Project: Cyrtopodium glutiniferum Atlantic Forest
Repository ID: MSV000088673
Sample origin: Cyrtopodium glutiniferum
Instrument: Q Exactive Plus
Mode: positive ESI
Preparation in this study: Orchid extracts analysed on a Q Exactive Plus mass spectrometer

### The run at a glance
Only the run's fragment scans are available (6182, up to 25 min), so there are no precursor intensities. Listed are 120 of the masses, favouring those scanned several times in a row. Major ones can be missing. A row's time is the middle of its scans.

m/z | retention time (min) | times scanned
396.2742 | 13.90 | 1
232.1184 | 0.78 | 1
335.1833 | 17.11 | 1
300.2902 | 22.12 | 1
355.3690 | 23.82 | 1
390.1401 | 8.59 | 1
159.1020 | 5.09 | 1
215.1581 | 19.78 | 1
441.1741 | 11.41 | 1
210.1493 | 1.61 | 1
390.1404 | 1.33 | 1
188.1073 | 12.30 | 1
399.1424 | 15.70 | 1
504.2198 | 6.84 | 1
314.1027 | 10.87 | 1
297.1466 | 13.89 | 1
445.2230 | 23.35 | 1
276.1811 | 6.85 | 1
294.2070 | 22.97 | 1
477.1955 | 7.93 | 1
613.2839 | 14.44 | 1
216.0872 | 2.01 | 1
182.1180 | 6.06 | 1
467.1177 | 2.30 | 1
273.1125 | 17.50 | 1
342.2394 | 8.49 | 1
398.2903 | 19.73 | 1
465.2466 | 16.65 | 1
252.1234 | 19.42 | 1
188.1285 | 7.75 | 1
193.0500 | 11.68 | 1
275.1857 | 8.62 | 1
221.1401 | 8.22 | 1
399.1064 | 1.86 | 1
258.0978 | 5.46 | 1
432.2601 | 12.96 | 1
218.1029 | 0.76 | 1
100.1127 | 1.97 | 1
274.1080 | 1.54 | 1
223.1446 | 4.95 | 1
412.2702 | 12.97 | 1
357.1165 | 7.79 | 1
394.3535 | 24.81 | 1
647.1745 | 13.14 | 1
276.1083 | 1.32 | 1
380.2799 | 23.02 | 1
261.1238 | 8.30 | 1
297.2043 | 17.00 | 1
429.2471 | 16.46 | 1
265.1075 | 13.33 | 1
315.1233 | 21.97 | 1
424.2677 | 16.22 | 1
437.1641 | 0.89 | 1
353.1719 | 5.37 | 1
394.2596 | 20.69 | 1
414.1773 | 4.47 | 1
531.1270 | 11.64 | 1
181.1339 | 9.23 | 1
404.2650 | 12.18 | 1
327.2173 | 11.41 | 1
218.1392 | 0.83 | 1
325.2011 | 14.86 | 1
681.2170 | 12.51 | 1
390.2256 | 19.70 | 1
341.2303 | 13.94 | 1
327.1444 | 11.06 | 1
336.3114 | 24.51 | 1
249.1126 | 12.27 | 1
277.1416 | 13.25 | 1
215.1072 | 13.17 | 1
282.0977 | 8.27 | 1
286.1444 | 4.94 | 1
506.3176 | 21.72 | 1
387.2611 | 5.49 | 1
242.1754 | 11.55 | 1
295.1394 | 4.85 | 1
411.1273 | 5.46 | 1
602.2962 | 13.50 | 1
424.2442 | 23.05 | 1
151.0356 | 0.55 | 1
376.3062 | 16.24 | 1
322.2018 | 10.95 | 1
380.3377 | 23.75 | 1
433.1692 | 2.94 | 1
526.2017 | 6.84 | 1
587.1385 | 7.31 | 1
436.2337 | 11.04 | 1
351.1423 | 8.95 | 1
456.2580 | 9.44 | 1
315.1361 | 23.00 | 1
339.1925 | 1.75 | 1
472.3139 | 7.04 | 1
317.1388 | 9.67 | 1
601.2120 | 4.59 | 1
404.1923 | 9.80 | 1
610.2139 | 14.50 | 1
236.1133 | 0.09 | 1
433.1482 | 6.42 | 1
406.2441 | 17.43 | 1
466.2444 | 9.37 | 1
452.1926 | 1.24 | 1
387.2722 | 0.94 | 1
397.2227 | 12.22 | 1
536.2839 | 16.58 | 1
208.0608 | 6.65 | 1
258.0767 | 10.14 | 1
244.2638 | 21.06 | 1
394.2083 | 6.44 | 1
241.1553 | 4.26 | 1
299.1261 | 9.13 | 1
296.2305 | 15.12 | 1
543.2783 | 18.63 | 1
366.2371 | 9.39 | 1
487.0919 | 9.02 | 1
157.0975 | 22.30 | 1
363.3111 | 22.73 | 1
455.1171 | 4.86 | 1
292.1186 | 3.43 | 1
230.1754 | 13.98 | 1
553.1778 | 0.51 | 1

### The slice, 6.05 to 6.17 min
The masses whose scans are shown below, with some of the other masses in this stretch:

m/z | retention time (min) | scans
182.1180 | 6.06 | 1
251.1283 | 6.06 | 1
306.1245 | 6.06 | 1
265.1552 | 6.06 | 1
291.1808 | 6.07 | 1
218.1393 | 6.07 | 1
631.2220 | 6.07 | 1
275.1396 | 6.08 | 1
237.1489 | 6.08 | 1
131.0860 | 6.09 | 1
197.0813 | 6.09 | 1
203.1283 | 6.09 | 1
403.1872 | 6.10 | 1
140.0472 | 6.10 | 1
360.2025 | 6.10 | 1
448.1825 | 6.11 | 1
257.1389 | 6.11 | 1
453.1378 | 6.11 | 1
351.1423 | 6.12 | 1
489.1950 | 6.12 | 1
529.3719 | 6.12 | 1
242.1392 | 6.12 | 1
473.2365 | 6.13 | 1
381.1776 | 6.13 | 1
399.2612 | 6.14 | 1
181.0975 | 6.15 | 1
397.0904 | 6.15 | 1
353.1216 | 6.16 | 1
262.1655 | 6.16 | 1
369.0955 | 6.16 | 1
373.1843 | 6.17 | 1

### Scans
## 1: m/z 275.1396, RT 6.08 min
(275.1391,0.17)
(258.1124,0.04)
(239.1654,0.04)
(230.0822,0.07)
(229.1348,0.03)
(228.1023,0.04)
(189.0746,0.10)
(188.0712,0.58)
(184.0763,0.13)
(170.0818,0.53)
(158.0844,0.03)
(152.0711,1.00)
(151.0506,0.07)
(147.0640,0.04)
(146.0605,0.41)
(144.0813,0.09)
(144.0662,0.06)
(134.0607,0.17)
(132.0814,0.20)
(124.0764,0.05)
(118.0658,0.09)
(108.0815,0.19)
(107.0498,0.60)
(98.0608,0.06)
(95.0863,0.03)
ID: C15H19N2O3+; most likely C15H18N2O3 as [M+H]+. No structure assigned. Confidence 0.86.
Peaks: 275.1391 = C15H19N2O3+ precursor | 230.0822 = C13H12NO3+ | 188.0712 = C11H10NO2+ | 184.0763 = C12H10NO+ | 170.0818 = C8H12NO3+ | 152.0711 = C8H10NO2+ | 151.0506 = C7H7N2O2+ | 146.0605 = C9H8NO+ | 144.0813 = C10H10N+ | 144.0662 = C6H10NO3+ | 134.0607 = C8H8NO+ | 132.0814 = C9H10N+ | 124.0764 = C7H10NO+ | 118.0658 = C8H8N+ | 108.0815 = C7H10N+ | 107.0498 = C7H7O+ | 98.0608 = C5H8NO+

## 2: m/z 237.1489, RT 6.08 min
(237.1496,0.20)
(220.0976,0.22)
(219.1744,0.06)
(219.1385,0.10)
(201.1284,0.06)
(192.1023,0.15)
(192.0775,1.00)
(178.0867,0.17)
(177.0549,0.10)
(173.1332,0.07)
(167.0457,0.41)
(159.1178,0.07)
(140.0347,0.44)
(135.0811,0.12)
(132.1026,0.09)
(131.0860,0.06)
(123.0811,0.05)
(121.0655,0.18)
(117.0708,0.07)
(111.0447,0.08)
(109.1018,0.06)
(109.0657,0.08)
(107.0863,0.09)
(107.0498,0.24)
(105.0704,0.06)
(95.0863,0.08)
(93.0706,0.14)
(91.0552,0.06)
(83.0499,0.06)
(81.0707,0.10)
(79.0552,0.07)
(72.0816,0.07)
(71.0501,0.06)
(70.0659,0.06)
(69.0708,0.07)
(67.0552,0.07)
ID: Best ion formula, uncertain: C14H21O3+.

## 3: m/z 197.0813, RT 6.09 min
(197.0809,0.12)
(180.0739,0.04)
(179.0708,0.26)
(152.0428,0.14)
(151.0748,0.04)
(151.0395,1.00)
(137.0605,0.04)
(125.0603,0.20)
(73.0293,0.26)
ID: [M+H]+ of C10H12O4; a weak lead is beta-Hydroxypropiovanillone, COc1cc(C(=O)CCO)ccc1O or something close to it. Confidence 0.52. Class: Organooxygen compounds.
Peaks: 197.0809 = C10H13O4+ precursor | 179.0708 = C10H11O3+ | 151.0395 = C8H7O3+ | 137.0605 = C8H9O2+ | 125.0603 = C7H9O2+ | 73.0293 = C3H5O2+
Chance of each structure for C10H12O4 [M+H]+: 0.34 beta-Hydroxypropiovanillone, COc1cc(C(=O)CCO)ccc1O | 0.03 3-hydroxy-1-(3-hydroxy-4-methoxyphenyl)propan-1-one, COc1ccc(C(=O)CCO)cc1O | 0.63 not listed

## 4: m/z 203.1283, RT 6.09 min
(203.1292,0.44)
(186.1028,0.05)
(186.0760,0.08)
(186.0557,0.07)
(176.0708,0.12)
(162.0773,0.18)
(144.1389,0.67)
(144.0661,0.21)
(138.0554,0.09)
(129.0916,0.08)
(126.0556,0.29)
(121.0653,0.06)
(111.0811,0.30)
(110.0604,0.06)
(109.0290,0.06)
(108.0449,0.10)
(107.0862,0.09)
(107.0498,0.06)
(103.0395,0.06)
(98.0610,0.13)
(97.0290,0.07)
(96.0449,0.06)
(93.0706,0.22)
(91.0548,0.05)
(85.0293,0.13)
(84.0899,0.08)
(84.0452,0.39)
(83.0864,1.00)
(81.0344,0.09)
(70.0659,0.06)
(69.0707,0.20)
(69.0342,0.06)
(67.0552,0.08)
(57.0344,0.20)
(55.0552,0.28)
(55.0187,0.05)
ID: Best ion formula, uncertain: C10H19O4+. Confidence 0.79.
Peaks: 203.1292 = C10H19O4+ precursor | 129.0916 = C7H13O2+ | 121.0653 = C8H9O+ | 111.0811 = C7H11O+ | 109.0290 = C6H5O2+ | 107.0862 = C8H11+ | 107.0498 = C7H7O+ | 103.0395 = C4H7O3+ | 97.0290 = C5H5O2+ | 93.0706 = C7H9+ | 91.0548 = C7H7+ | 85.0293 = C4H5O2+ | 83.0864 = C6H11+ | 81.0344 = C5H5O+ | 69.0707 = C5H9+ | 69.0342 = C4H5O+ | 67.0552 = C5H7+ | 57.0344 = C3H5O+ | 55.0552 = C4H7+ | 55.0187 = C3H3O+

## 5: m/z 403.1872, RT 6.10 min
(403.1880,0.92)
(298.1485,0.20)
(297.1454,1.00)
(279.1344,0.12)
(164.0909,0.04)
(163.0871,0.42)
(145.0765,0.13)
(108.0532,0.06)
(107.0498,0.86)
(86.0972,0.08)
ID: Fragments with one fitting formula: 163.0871 C9H11N2O+, 145.0765 C9H9N2+, 107.0498 C7H7O+, 86.0972 C5H12N+.

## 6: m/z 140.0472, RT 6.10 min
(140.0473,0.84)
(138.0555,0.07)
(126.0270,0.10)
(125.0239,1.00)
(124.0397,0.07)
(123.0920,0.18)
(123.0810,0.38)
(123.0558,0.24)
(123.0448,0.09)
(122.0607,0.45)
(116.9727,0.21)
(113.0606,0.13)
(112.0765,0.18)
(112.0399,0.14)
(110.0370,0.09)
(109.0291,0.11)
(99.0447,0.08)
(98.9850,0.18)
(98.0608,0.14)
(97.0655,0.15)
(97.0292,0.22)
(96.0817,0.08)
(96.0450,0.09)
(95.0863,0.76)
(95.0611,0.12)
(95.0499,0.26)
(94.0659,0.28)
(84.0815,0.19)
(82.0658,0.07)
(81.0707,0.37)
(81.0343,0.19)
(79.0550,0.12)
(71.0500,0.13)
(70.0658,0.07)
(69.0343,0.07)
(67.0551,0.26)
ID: Fragments with one fitting formula: 125.0239 C6H5O3+, 123.0448 C7H7O2+, 112.0399 C5H6NO2+, 109.0291 C6H5O2+, 99.0447 C5H7O2+, 97.0292 C5H5O2+, 96.0450 C5H6NO+, 95.0499 C6H7O+, 81.0343 C5H5O+, 79.0550 C6H7+, 71.0500 C4H7O+, 69.0343 C4H5O+.

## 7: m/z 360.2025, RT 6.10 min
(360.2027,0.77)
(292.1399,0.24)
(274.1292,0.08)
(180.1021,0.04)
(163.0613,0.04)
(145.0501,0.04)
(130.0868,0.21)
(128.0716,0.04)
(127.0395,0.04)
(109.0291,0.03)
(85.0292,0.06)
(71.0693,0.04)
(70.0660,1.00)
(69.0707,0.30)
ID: C17H30NO7+; most likely C17H29NO7 as [M+H]+. No structure assigned. Confidence 0.77.
Peaks: 360.2027 = C17H30NO7+ precursor | 292.1399 = C12H22NO7+ | 274.1292 = C12H20NO6+ | 180.1021 = C10H14NO2+ | 163.0613 = C6H11O5+ | 130.0868 = C6H12NO2+ | 127.0395 = C6H7O3+ | 85.0292 = C4H5O2+ | 70.0660 = C4H8N+ | 69.0707 = C5H9+

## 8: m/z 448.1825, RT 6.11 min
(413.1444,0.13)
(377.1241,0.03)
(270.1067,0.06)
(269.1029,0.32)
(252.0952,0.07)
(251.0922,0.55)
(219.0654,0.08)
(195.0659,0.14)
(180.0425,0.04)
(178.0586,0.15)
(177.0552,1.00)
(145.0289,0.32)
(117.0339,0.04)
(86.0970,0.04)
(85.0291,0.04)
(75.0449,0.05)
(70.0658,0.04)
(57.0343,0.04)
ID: C19H30NO11+; most likely C19H26O11 as [M+NH4]+. No structure assigned. Confidence 0.95.
Peaks: 269.1029 = C13H17O6+ | 251.0922 = C13H15O5+ | 219.0654 = C12H11O4+ | 195.0659 = C10H11O4+ | 177.0552 = C10H9O3+ | 145.0289 = C9H5O2+ | 75.0449 = C3H7O2+

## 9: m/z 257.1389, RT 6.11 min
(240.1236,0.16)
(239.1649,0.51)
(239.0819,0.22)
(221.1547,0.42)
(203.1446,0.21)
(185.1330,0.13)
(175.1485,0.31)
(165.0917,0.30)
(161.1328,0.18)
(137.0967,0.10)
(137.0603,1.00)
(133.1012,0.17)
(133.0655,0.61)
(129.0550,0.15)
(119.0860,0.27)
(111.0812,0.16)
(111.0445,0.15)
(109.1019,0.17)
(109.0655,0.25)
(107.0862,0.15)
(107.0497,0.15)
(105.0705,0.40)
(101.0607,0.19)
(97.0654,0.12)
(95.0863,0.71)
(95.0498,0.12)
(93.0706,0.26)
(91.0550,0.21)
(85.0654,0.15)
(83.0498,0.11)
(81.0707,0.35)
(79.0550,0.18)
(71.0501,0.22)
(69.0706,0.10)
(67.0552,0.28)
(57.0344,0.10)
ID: C13H21O5+; most likely C13H20O5 as [M+H]+. No structure assigned. Confidence 0.91.
Peaks: 165.0917 = C10H13O2+ | 161.1328 = C12H17+ | 137.0967 = C9H13O+ | 137.0603 = C8H9O2+ | 133.1012 = C10H13+ | 133.0655 = C9H9O+ | 129.0550 = C6H9O3+ | 119.0860 = C9H11+ | 111.0812 = C7H11O+ | 111.0445 = C6H7O2+ | 109.1019 = C8H13+ | 109.0655 = C7H9O+ | 107.0862 = C8H11+ | 107.0497 = C7H7O+ | 105.0705 = C8H9+ | 101.0607 = C5H9O2+ | 97.0654 = C6H9O+ | 95.0863 = C7H11+ | 95.0498 = C6H7O+ | 93.0706 = C7H9+ | 91.0550 = C7H7+ | 85.0654 = C5H9O+ | 83.0498 = C5H7O+ | 81.0707 = C6H9+ | 79.0550 = C6H7+ | 71.0501 = C4H7O+ | 69.0706 = C5H9+ | 67.0552 = C5H7+ | 57.0344 = C3H5O+

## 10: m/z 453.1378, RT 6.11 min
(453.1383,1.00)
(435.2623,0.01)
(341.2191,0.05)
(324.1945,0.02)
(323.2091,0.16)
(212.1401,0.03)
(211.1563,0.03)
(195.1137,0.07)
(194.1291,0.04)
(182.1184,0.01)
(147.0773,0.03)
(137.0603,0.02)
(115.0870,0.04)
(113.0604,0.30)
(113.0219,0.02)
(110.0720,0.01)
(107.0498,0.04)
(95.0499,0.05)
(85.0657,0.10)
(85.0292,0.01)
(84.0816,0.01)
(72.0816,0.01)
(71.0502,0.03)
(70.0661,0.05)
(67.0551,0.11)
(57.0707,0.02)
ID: Elutes with scan 8, and together they fit one molecule, C19H26O11, as [M+NH4]+ there and [M+Na]+ here. Going by this scan only: Fragments with one fitting formula: 147.0773 C5H11N2O3+, 115.0870 C5H11N2O+, 113.0604 C6H9O2+, 107.0498 C7H7O+, 95.0499 C6H7O+, 85.0657 C5H9O+, 57.0707 C4H9+.

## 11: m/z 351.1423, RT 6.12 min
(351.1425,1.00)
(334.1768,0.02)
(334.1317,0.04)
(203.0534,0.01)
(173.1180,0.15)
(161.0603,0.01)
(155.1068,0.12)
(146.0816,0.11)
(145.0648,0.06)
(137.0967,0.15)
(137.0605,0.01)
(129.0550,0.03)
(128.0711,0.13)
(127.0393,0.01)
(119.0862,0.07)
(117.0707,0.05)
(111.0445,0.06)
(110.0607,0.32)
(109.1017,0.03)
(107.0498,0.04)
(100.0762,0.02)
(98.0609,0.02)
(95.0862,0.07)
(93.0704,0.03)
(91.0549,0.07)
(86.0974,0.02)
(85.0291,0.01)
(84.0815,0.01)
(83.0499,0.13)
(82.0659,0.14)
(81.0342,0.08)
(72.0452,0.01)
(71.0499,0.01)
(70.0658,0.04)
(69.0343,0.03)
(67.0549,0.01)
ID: Fragments with one fitting formula: 173.1180 C9H17O3+, 146.0816 C6H12NO3+, 137.0967 C9H13O+, 129.0550 C6H9O3+, 128.0711 C6H10NO2+, 119.0862 C9H11+, 117.0707 C9H9+, 111.0445 C6H7O2+, 110.0607 C6H8NO+, 109.1017 C8H13+, 107.0498 C7H7O+, 100.0762 C5H10NO+, 98.0609 C5H8NO+, 95.0862 C7H11+, 93.0704 C7H9+, 91.0549 C7H7+, 86.0974 C5H12N+, 83.0499 C5H7O+, 82.0659 C5H8N+, 81.0342 C5H5O+, 70.0658 C4H8N+, 69.0343 C4H5O+.

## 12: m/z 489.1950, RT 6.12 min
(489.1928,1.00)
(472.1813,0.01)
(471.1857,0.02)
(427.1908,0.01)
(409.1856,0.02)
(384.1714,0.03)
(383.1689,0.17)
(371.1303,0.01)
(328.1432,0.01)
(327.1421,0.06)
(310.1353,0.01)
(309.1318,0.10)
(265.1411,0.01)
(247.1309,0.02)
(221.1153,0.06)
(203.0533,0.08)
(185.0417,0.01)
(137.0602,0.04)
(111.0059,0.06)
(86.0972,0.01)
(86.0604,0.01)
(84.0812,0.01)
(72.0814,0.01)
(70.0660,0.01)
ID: Mass differences fit H2O to 471.1857, C6H10O5 to 327.1421, C6H12O6 to 309.1318. Fragments with one fitting formula: 86.0972 C5H12N+, 86.0604 C4H8NO+, 72.0814 C4H10N+, 70.0660 C4H8N+.

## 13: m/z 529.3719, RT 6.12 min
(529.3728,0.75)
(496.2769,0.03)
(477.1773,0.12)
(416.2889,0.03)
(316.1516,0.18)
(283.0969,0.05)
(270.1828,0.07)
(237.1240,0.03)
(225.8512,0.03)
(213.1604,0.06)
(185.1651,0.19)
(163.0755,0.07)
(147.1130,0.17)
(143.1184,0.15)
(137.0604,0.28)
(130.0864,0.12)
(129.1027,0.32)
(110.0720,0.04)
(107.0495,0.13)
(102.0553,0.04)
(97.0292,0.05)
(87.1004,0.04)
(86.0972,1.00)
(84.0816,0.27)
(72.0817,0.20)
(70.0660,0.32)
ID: C25H49N6O6+; most likely C25H48N6O6 as [M+H]+. No structure assigned. Confidence 0.80.
Peaks: 529.3728 = C25H49N6O6+ precursor | 316.1516 = C13H22N3O6+ | 270.1828 = C13H24N3O3+ | 213.1604 = C11H21N2O2+ | 185.1651 = C10H21N2O+ | 163.0755 = C10H11O2+ | 147.1130 = C6H15N2O2+ | 143.1184 = C7H15N2O+ | 137.0604 = C8H9O2+ | 130.0864 = C6H12NO2+ | 129.1027 = C6H13N2O+ | 110.0720 = C5H8N3+ | 107.0495 = C7H7O+ | 97.0292 = C5H5O2+ | 86.0972 = C5H12N+ | 84.0816 = C5H10N+ | 72.0817 = C4H10N+ | 70.0660 = C4H8N+

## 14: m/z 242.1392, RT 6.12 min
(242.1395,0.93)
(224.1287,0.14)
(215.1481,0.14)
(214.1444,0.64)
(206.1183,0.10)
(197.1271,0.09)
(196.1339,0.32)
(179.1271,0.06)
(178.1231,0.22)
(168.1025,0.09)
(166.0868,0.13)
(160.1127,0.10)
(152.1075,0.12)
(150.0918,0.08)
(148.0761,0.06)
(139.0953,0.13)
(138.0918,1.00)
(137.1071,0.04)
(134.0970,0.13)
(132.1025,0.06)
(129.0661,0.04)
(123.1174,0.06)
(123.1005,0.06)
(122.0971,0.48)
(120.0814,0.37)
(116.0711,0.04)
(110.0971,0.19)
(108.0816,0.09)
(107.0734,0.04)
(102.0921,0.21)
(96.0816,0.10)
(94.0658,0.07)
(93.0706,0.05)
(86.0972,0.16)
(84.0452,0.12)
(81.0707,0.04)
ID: C12H20NO4+; most likely C12H19NO4 as [M+H]+. No structure assigned. Confidence 0.96.
Peaks: 242.1395 = C12H20NO4+ precursor | 224.1287 = C12H18NO3+ | 214.1444 = C11H20NO3+ | 206.1183 = C12H16NO2+ | 196.1339 = C11H18NO2+ | 178.1231 = C11H16NO+ | 168.1025 = C9H14NO2+ | 166.0868 = C9H12NO2+ | 160.1127 = C11H14N+ | 152.1075 = C9H14NO+ | 150.0918 = C9H12NO+ | 148.0761 = C9H10NO+ | 138.0918 = C8H12NO+ | 134.0970 = C9H12N+ | 132.1025 = C6H14NO2+ | 123.1174 = C9H15+ | 122.0971 = C8H12N+ | 120.0814 = C8H10N+ | 110.0971 = C7H12N+ | 108.0816 = C7H10N+ | 102.0921 = C5H12NO+ | 96.0816 = C6H10N+ | 94.0658 = C6H8N+ | 93.0706 = C7H9+ | 86.0972 = C5H12N+ | 84.0452 = C4H6NO+ | 81.0707 = C6H9+

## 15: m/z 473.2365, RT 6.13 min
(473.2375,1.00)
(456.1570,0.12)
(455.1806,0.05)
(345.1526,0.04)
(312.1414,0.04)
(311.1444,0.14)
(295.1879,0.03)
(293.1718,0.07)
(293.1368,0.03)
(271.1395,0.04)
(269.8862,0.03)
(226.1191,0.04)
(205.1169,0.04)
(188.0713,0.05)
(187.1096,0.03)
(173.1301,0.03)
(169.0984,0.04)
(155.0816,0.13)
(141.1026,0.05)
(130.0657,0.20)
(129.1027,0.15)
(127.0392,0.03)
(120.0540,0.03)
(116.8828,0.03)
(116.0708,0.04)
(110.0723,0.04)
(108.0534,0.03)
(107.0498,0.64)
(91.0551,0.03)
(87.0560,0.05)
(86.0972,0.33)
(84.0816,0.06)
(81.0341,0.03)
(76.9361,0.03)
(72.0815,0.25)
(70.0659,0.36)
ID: Best ion formula, uncertain: C19H33N6O8+. The call may need more than this one scan. Confidence 0.57.
Peaks: 473.2375 = C19H33N6O8+ precursor | 345.1526 = C12H21N6O6+ | 312.1414 = C10H22N3O8+ | 295.1879 = C12H27N2O6+ | 293.1718 = C12H25N2O6+ | 271.1395 = C10H23O8+ | 226.1191 = C10H16N3O3+ | 188.0713 = C11H10NO2+ | 187.1096 = C8H15N2O3+ | 173.1301 = C8H17N2O2+ | 169.0984 = C8H13N2O2+ | 155.0816 = C7H11N2O2+ | 141.1026 = C7H13N2O+ | 130.0657 = C9H8N+ | 129.1027 = C6H13N2O+ | 127.0392 = C6H7O3+ | 116.0708 = C5H10NO2+ | 110.0723 = C5H8N3+ | 107.0498 = C7H7O+ | 91.0551 = C7H7+ | 87.0560 = C3H7N2O+ | 86.0972 = C5H12N+ | 84.0816 = C5H10N+ | 81.0341 = C5H5O+ | 72.0815 = C4H10N+ | 70.0659 = C4H8N+

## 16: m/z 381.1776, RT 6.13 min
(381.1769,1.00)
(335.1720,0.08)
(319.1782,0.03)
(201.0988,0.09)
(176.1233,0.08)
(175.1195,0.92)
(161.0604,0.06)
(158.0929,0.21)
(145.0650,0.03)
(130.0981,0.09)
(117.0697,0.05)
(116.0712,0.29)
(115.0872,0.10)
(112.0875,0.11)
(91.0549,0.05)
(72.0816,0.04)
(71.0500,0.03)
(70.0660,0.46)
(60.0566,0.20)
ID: C17H25N4O6+; most likely C17H24N4O6 as [M+H]+. No structure assigned. Confidence 1.00. Class: Carboxylic acids and derivatives.
Peaks: 381.1769 = C17H25N4O6+ precursor | 201.0988 = C7H13N4O3+ | 175.1195 = C6H15N4O2+ | 161.0604 = C10H9O2+ | 158.0929 = C6H12N3O2+ | 130.0981 = C5H12N3O+ | 117.0697 = C9H9+ | 116.0712 = C5H10NO2+ | 115.0872 = C5H11N2O+ | 112.0875 = C5H10N3+ | 91.0549 = C7H7+ | 72.0816 = C4H10N+ | 70.0660 = C4H8N+
Chance of each structure for C17H24N4O6 [M+H]+: 0.14 N=C(N)NCCCC(NC(=O)CC(O)(Cc1ccccc1)C(=O)O)C(=O)O (in silico) | 0.86 not listed

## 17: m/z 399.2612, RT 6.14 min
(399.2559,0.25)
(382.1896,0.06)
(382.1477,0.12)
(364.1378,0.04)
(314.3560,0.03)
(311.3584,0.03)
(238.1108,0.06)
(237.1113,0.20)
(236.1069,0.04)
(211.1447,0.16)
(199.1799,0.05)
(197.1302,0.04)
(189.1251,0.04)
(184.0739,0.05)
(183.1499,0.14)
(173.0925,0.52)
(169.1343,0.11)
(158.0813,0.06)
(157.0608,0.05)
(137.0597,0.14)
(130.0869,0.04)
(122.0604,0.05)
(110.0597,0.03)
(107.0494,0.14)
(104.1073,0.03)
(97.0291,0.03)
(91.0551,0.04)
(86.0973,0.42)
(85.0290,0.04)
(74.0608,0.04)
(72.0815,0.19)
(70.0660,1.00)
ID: Best ion formula, uncertain: C19H35N4O5+. Confidence 0.63.
Peaks: 237.1113 = C11H15N3O3+• | 211.1447 = C11H19N2O2+ | 189.1251 = C8H17N2O3+ | 183.1499 = C10H19N2O+ | 173.0925 = C7H13N2O3+ | 169.1343 = C9H17N2O+ | 158.0813 = C7H12NO3+ | 157.0608 = C6H9N2O3+ | 137.0597 = C8H9O2+ | 130.0869 = C6H12NO2+ | 122.0604 = C7H8NO+ | 107.0494 = C7H7O+ | 86.0973 = C5H12N+ | 85.0290 = C4H5O2+ | 72.0815 = C4H10N+ | 70.0660 = C4H8N+

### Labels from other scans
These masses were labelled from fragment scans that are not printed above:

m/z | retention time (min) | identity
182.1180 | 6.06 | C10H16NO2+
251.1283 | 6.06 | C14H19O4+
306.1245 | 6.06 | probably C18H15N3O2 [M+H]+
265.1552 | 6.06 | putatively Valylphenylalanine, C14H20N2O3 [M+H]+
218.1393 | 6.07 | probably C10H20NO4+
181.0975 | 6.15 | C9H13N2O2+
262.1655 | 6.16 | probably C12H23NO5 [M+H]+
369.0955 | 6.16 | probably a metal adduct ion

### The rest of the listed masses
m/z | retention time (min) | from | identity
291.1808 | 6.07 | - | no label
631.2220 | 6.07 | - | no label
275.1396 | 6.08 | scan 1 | probably C15H18N2O3 [M+H]+
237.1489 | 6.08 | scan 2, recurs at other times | tentatively C14H21O3+ (perhaps background, or a peak's tail)
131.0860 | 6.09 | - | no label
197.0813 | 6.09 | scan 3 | tentatively beta-Hydroxypropiovanillone or an isomer, C10H12O4 [M+H]+
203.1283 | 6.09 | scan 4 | tentatively C10H19O4+
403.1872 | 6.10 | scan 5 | no label
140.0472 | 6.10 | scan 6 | no label
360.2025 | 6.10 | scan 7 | probably C17H29NO7 [M+H]+
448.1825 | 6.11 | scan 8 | probably C19H26O11 [M+NH4]+
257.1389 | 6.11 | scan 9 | probably C13H20O5 [M+H]+
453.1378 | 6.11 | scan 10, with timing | probably [M+Na]+ of the molecule that gives 448.1825 (C19H26O11)
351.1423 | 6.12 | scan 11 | no label
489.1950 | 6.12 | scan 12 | no label
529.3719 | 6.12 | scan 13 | probably C25H48N6O6 [M+H]+
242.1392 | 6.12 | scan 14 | probably C12H19NO4 [M+H]+
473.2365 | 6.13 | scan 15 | tentatively C19H33N6O8+
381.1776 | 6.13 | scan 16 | probably C17H24N4O6 [M+H]+
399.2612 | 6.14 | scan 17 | tentatively C19H35N4O5+
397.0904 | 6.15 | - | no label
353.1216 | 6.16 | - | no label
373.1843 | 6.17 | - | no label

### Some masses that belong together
- At 6.11 min, 2 masses probably come from one molecule, C19H26O11: 448.1825 [M+NH4]+ and 453.1378 [M+Na]+.